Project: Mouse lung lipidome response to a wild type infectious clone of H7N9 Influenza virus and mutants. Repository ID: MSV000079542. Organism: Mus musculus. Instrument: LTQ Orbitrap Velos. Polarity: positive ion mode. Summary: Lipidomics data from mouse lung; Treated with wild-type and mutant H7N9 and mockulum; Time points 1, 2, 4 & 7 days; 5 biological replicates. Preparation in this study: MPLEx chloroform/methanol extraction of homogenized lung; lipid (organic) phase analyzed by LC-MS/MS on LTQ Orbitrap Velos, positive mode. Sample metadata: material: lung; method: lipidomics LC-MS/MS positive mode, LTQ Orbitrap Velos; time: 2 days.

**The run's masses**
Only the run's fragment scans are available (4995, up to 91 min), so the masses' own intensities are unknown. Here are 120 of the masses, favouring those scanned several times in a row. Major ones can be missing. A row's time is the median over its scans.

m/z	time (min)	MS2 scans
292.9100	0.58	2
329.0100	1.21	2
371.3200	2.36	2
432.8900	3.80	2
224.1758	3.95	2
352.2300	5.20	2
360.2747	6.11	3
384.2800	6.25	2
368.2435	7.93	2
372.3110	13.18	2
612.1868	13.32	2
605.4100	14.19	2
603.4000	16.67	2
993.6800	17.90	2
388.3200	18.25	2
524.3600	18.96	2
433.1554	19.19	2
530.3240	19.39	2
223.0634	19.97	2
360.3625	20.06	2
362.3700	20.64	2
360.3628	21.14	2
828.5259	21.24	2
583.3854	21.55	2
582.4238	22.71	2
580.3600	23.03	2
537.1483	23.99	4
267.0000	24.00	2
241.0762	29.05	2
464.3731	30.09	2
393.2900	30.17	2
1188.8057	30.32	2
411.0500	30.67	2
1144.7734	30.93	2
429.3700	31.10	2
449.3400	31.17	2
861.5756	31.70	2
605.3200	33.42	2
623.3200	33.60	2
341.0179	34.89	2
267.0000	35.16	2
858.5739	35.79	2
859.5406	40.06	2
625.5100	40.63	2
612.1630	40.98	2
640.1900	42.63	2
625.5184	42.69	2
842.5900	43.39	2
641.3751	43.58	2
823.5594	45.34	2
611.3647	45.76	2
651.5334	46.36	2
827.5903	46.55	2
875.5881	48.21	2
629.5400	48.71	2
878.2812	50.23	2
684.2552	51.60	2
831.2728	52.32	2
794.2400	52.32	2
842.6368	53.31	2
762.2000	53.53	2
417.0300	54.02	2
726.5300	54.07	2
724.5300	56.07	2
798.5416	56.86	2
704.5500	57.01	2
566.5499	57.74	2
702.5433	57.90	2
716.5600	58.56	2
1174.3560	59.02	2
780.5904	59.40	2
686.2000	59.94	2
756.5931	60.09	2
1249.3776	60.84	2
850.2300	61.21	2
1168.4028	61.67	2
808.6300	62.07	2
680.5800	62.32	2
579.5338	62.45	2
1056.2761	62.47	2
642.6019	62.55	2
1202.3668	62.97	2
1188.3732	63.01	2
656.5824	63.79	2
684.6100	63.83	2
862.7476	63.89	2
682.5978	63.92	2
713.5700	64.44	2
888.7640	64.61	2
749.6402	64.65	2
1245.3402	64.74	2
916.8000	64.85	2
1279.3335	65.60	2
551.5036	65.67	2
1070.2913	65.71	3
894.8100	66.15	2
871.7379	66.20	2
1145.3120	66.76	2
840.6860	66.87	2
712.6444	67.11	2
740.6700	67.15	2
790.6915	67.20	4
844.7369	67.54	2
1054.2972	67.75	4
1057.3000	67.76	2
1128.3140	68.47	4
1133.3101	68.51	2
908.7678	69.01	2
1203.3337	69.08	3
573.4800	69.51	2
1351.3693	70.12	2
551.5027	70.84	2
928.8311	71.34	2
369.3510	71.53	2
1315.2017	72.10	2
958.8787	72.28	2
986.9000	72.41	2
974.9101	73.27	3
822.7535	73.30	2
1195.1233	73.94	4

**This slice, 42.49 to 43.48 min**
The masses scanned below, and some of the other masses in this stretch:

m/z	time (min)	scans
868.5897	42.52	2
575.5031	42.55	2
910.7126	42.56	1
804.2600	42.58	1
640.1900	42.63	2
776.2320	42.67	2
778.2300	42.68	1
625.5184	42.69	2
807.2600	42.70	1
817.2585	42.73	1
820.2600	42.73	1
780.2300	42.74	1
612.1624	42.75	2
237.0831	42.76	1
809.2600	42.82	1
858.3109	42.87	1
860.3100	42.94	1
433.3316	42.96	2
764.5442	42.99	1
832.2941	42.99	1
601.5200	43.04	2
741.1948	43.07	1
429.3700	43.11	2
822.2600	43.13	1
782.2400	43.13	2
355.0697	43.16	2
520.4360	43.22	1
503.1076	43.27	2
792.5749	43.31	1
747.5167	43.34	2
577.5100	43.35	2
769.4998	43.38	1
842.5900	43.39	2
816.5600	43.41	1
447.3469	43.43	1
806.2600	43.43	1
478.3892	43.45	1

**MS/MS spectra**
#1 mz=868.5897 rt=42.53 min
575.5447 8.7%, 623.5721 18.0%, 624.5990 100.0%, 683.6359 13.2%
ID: Best ion formula, uncertain: C47H84N2O10P+. What was isolated is the M+1 isotope of that ion.

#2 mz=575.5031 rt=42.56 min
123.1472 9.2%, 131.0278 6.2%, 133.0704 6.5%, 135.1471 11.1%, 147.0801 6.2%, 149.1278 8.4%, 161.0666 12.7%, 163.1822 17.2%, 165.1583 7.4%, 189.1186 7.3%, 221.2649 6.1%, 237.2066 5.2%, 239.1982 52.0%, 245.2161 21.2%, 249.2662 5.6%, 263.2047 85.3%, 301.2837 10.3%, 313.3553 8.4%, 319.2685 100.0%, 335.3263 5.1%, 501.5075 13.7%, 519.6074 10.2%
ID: Best ion formula, uncertain: C37H67O4+.

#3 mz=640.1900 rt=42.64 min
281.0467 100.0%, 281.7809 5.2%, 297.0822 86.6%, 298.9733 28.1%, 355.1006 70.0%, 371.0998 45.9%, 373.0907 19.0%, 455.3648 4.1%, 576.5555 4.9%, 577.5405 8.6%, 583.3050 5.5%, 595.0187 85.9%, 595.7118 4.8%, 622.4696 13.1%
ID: Likely siloxane background ion. A better scan would help confirm this. Estimated probability 0.93.

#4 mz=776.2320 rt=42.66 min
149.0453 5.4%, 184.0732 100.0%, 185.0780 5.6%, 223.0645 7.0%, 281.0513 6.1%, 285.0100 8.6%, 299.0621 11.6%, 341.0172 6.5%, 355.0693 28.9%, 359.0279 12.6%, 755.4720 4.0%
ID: Likely siloxane background ion. Estimated probability 0.95.

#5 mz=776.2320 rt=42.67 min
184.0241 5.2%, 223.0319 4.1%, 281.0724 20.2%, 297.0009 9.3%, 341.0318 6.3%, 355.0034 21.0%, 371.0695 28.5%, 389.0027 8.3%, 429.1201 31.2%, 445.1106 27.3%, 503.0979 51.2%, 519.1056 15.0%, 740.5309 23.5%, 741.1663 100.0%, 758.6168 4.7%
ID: Likely siloxane background ion. A better scan would help confirm this. Estimated probability 0.93.

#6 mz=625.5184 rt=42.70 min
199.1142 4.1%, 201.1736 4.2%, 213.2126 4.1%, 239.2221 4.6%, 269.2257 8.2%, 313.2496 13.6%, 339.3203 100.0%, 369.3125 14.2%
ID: Best ion formula, uncertain: C41H69O4+. Much of the strong signal is not assigned to this ion.

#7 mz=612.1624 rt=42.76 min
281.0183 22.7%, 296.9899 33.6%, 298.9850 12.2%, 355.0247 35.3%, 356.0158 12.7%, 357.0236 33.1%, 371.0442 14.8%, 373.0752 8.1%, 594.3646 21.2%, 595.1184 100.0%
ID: Likely siloxane background ion. A better scan would help confirm this. Estimated probability 0.93.

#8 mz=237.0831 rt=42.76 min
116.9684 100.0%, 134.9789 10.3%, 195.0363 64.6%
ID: Likely inorganic or metal-containing ion. Estimated probability 0.93.

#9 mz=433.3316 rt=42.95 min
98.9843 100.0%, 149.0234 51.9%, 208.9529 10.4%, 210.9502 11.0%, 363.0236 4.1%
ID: Best ion formula, uncertain: C27H45O4+. Much of the strong signal is not assigned to this ion.

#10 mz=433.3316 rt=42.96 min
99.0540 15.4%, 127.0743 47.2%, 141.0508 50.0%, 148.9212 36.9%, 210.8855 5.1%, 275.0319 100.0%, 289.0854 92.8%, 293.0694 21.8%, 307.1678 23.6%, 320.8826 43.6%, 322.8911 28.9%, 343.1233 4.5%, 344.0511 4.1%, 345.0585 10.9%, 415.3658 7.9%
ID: Best ion formula, uncertain: C27H45O4+. A better scan would help confirm this. Much of the strong signal is not assigned to this ion.

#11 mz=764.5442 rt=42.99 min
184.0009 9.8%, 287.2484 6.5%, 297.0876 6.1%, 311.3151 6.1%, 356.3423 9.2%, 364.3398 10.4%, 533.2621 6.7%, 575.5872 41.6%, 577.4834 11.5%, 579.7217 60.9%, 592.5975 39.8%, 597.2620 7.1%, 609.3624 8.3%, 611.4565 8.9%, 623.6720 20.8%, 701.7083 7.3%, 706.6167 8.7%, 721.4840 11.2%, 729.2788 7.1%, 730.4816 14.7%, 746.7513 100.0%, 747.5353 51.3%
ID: Best ion formula, uncertain: C40H79NO10P+. A better scan would help confirm this. Much of the strong signal is not assigned to this ion.

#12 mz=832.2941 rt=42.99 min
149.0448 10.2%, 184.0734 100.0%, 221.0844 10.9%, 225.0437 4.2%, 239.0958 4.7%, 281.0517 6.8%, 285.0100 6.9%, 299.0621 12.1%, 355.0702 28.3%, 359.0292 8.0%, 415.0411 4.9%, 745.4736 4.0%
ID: Likely siloxane background ion. Estimated probability 0.95.

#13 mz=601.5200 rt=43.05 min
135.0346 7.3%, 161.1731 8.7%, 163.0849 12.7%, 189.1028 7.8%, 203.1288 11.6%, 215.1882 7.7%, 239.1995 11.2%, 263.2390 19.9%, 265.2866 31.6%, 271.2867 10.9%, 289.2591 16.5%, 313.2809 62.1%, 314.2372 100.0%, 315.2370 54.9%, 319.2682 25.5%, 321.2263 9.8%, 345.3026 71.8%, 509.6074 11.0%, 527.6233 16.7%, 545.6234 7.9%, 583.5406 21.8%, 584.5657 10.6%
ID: The ion is C39H69O4+. A better scan would help confirm this. Much of the strong signal is not assigned to this ion.

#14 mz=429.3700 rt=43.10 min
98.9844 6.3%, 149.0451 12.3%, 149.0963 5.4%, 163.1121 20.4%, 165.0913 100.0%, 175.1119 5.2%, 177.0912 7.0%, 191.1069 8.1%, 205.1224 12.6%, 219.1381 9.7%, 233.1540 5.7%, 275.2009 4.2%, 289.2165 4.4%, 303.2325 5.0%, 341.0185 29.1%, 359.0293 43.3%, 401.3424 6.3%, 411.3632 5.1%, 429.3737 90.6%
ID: Best ion formula, uncertain: C29H49O2+. A better scan would help confirm this. Estimated probability 0.74.
Candidates for C29H48O2 [M+H]+, with the chance of each:
Cc1c(C)c2c(c(C)c1O)CCC(C)(C=CCC(C)CCCC(C)CCCC(C)C)O2 (16%)
none of these (84%)
Peaks:
m/z 429.3737 C29H49O2+ precursor
m/z 411.3632 C29H47O+
m/z 401.3424 C27H45O2+
m/z 303.2325 C20H31O2+
m/z 289.2165 C19H29O2+
m/z 275.2009 C18H27O2+
m/z 233.1540 C15H21O2+
m/z 219.1381 C14H19O2+
m/z 205.1224 C13H17O2+
m/z 191.1069 C12H15O2+
m/z 177.0912 C11H13O2+
m/z 175.1119 C12H15O+
m/z 165.0913 C10H13O2+
m/z 163.1121 C11H15O+
m/z 149.0963 C10H13O+

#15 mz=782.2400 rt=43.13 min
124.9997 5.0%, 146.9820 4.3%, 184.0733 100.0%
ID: Best ion formula, uncertain: C36H44ClF2N3O10P+. Estimated probability 0.53.
Candidates for C36H43ClF2N3O10P [M+H]+, with the chance of each:
CC(=O)c1cn(CC(=O)N2CC(F)CC2C(=O)NCc2cccc(Cl)c2F)c2cc(P(=O)(OCOC(=O)C(C)(C)C)OCOC(=O)C(C)(C)C)ccc12 (33%)
none of these (67%)

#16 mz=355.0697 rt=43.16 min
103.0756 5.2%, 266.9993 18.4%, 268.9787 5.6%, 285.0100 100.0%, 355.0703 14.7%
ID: Likely siloxane background ion. Estimated probability 0.95.

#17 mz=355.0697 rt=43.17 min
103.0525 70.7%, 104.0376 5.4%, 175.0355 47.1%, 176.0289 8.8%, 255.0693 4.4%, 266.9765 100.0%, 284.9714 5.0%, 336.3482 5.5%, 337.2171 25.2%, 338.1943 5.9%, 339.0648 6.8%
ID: Likely siloxane background ion. A better scan would help confirm this. Estimated probability 0.93.

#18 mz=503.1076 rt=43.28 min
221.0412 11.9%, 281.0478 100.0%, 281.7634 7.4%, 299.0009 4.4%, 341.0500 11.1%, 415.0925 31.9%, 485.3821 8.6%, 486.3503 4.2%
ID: Likely siloxane background ion. A better scan would help confirm this. Estimated probability 0.93.

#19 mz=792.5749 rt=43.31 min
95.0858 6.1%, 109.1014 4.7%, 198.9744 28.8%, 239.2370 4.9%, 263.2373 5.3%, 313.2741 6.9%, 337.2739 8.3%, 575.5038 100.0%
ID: Best ion formula, uncertain: C42H83NO10P+. Estimated probability 0.62.
Peaks:
m/z 575.5038 C37H67O4+
m/z 337.2739 C21H37O3+
m/z 313.2741 C19H37O3+
m/z 263.2373 C18H31O+
m/z 239.2370 C16H31O+
m/z 109.1014 C8H13+
m/z 95.0858 C7H11+

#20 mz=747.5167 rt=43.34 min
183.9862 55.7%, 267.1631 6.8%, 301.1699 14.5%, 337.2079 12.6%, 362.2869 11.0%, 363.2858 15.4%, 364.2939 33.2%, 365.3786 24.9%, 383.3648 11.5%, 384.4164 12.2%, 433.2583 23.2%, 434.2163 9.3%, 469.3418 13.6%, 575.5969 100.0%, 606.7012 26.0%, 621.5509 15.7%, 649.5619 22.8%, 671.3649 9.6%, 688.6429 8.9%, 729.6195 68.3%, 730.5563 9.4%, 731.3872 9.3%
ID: Best ion formula, uncertain: C40H76O10P+. A better scan would help confirm this.

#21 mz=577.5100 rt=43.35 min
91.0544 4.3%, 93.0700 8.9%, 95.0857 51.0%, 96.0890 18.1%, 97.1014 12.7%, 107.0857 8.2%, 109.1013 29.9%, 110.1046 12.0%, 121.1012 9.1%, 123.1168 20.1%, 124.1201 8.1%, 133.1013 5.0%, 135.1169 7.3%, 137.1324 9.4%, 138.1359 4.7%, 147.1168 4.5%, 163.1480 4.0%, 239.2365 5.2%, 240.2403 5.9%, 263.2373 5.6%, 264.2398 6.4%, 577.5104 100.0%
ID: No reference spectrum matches. No formula scored well. Fragments with one fitting formula: 163.1480 C12H19+, 147.1168 C11H15+, 137.1324 C10H17+, 135.1169 C10H15+, 133.1013 C10H13+, 123.1168 C9H15+, 121.1012 C9H13+, 109.1013 C8H13+, 107.0857 C8H11+, 97.1014 C7H13+, 95.0857 C7H11+, 93.0700 C7H9+, 91.0544 C7H7+.

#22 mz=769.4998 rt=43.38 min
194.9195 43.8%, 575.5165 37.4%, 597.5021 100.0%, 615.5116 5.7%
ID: Best ion formula, uncertain: C42H74O10P+.
Peaks:
m/z 597.5021 C36H70O4P+

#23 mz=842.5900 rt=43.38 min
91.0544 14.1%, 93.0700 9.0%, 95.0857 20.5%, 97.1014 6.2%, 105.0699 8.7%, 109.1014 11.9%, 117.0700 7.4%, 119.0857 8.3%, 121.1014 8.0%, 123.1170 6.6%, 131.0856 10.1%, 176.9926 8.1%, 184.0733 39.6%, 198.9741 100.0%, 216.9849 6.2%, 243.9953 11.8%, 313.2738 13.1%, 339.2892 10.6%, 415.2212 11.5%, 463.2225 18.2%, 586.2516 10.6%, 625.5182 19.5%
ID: A weak lead: PC 38:4;O2, C46H84NO10P, [M+H]+. This spectrum alone may not be enough to confirm it. Estimated probability 0.57.
Peaks:
m/z 339.2892 C21H39O3+
m/z 313.2738 C19H37O3+
m/z 184.0733 C5H15NO4P+
m/z 131.0856 C10H11+
m/z 123.1170 C9H15+
m/z 121.1014 C9H13+
m/z 119.0857 C9H11+
m/z 117.0700 C9H9+
m/z 109.1014 C8H13+
m/z 105.0699 C8H9+
m/z 97.1014 C7H13+
m/z 95.0857 C7H11+
m/z 93.0700 C7H9+
m/z 91.0544 C7H7+

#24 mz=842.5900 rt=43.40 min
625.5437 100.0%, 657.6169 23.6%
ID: Best ion formula, uncertain: C46H85NO10P+. Estimated probability 0.56.
Peaks:
m/z 657.6169 C44H81O3+

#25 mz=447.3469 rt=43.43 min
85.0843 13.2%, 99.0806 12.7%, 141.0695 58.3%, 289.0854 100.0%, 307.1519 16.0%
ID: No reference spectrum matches. No formula scored well. Fragments with one fitting formula: 141.0695 C11H9+, 99.0806 C6H11O+.

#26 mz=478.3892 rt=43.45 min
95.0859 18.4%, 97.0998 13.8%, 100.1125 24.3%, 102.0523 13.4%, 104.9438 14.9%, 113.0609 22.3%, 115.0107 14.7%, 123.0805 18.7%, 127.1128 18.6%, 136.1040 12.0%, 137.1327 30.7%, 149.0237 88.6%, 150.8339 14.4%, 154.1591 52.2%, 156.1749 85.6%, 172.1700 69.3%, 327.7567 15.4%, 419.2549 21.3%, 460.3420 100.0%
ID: Best ion formula, uncertain: C29H52NO4+. A better scan would help confirm this. Estimated probability 0.71.
Peaks:
m/z 172.1700 C10H22NO+
m/z 156.1749 C10H22N+
m/z 154.1591 C10H20N+
m/z 149.0237 C8H5O3+
m/z 137.1327 C10H17+
m/z 127.1128 C8H15O+
m/z 123.0805 C8H11O+
m/z 100.1125 C6H14N+
m/z 95.0859 C7H11+

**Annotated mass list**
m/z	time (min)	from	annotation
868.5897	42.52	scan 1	perhaps an isotope peak of C47H84N2O10P+
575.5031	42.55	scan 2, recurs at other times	tentatively C37H67O4+ (perhaps background, or a peak's tail)
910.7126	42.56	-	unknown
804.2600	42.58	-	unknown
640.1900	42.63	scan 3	probably a siloxane background ion
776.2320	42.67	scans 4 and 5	probably a siloxane background ion
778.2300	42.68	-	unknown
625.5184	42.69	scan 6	tentatively C41H69O4+ (the spectrum may be mixed)
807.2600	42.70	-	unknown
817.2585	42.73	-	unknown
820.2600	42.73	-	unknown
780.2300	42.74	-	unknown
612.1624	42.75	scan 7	probably a siloxane background ion
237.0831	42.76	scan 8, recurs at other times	probably an inorganic or metal-containing ion (perhaps background, or a peak's tail)
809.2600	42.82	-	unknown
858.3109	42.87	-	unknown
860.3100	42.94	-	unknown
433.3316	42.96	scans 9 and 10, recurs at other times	tentatively C27H45O4+ (the spectrum may be mixed) (perhaps background, or a peak's tail)
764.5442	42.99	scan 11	tentatively C40H79NO10P+ (the spectrum may be mixed)
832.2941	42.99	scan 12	probably a siloxane background ion
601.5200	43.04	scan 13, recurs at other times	probably C39H69O4+ (the spectrum may be mixed) (perhaps background, or a peak's tail)
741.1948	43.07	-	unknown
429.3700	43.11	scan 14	tentatively C29H49O2+
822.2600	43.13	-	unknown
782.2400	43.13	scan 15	tentatively C36H44ClF2N3O10P+
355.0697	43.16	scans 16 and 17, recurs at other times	probably a siloxane background ion (perhaps background, or a peak's tail)
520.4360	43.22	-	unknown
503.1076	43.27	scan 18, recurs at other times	probably a siloxane background ion (perhaps background, or a peak's tail)
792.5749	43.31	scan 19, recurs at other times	tentatively C42H83NO10P+ (perhaps background, or a peak's tail)
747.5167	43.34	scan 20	tentatively C40H76O10P+
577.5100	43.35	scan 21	unknown
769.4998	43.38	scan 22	tentatively C42H74O10P+
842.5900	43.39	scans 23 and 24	tentatively PC 38:4;O2, C46H84NO10P [M+H]+
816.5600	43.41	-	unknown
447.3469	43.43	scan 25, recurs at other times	unknown (perhaps background, or a peak's tail)
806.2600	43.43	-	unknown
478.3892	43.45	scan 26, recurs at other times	tentatively C29H52NO4+ (perhaps background, or a peak's tail)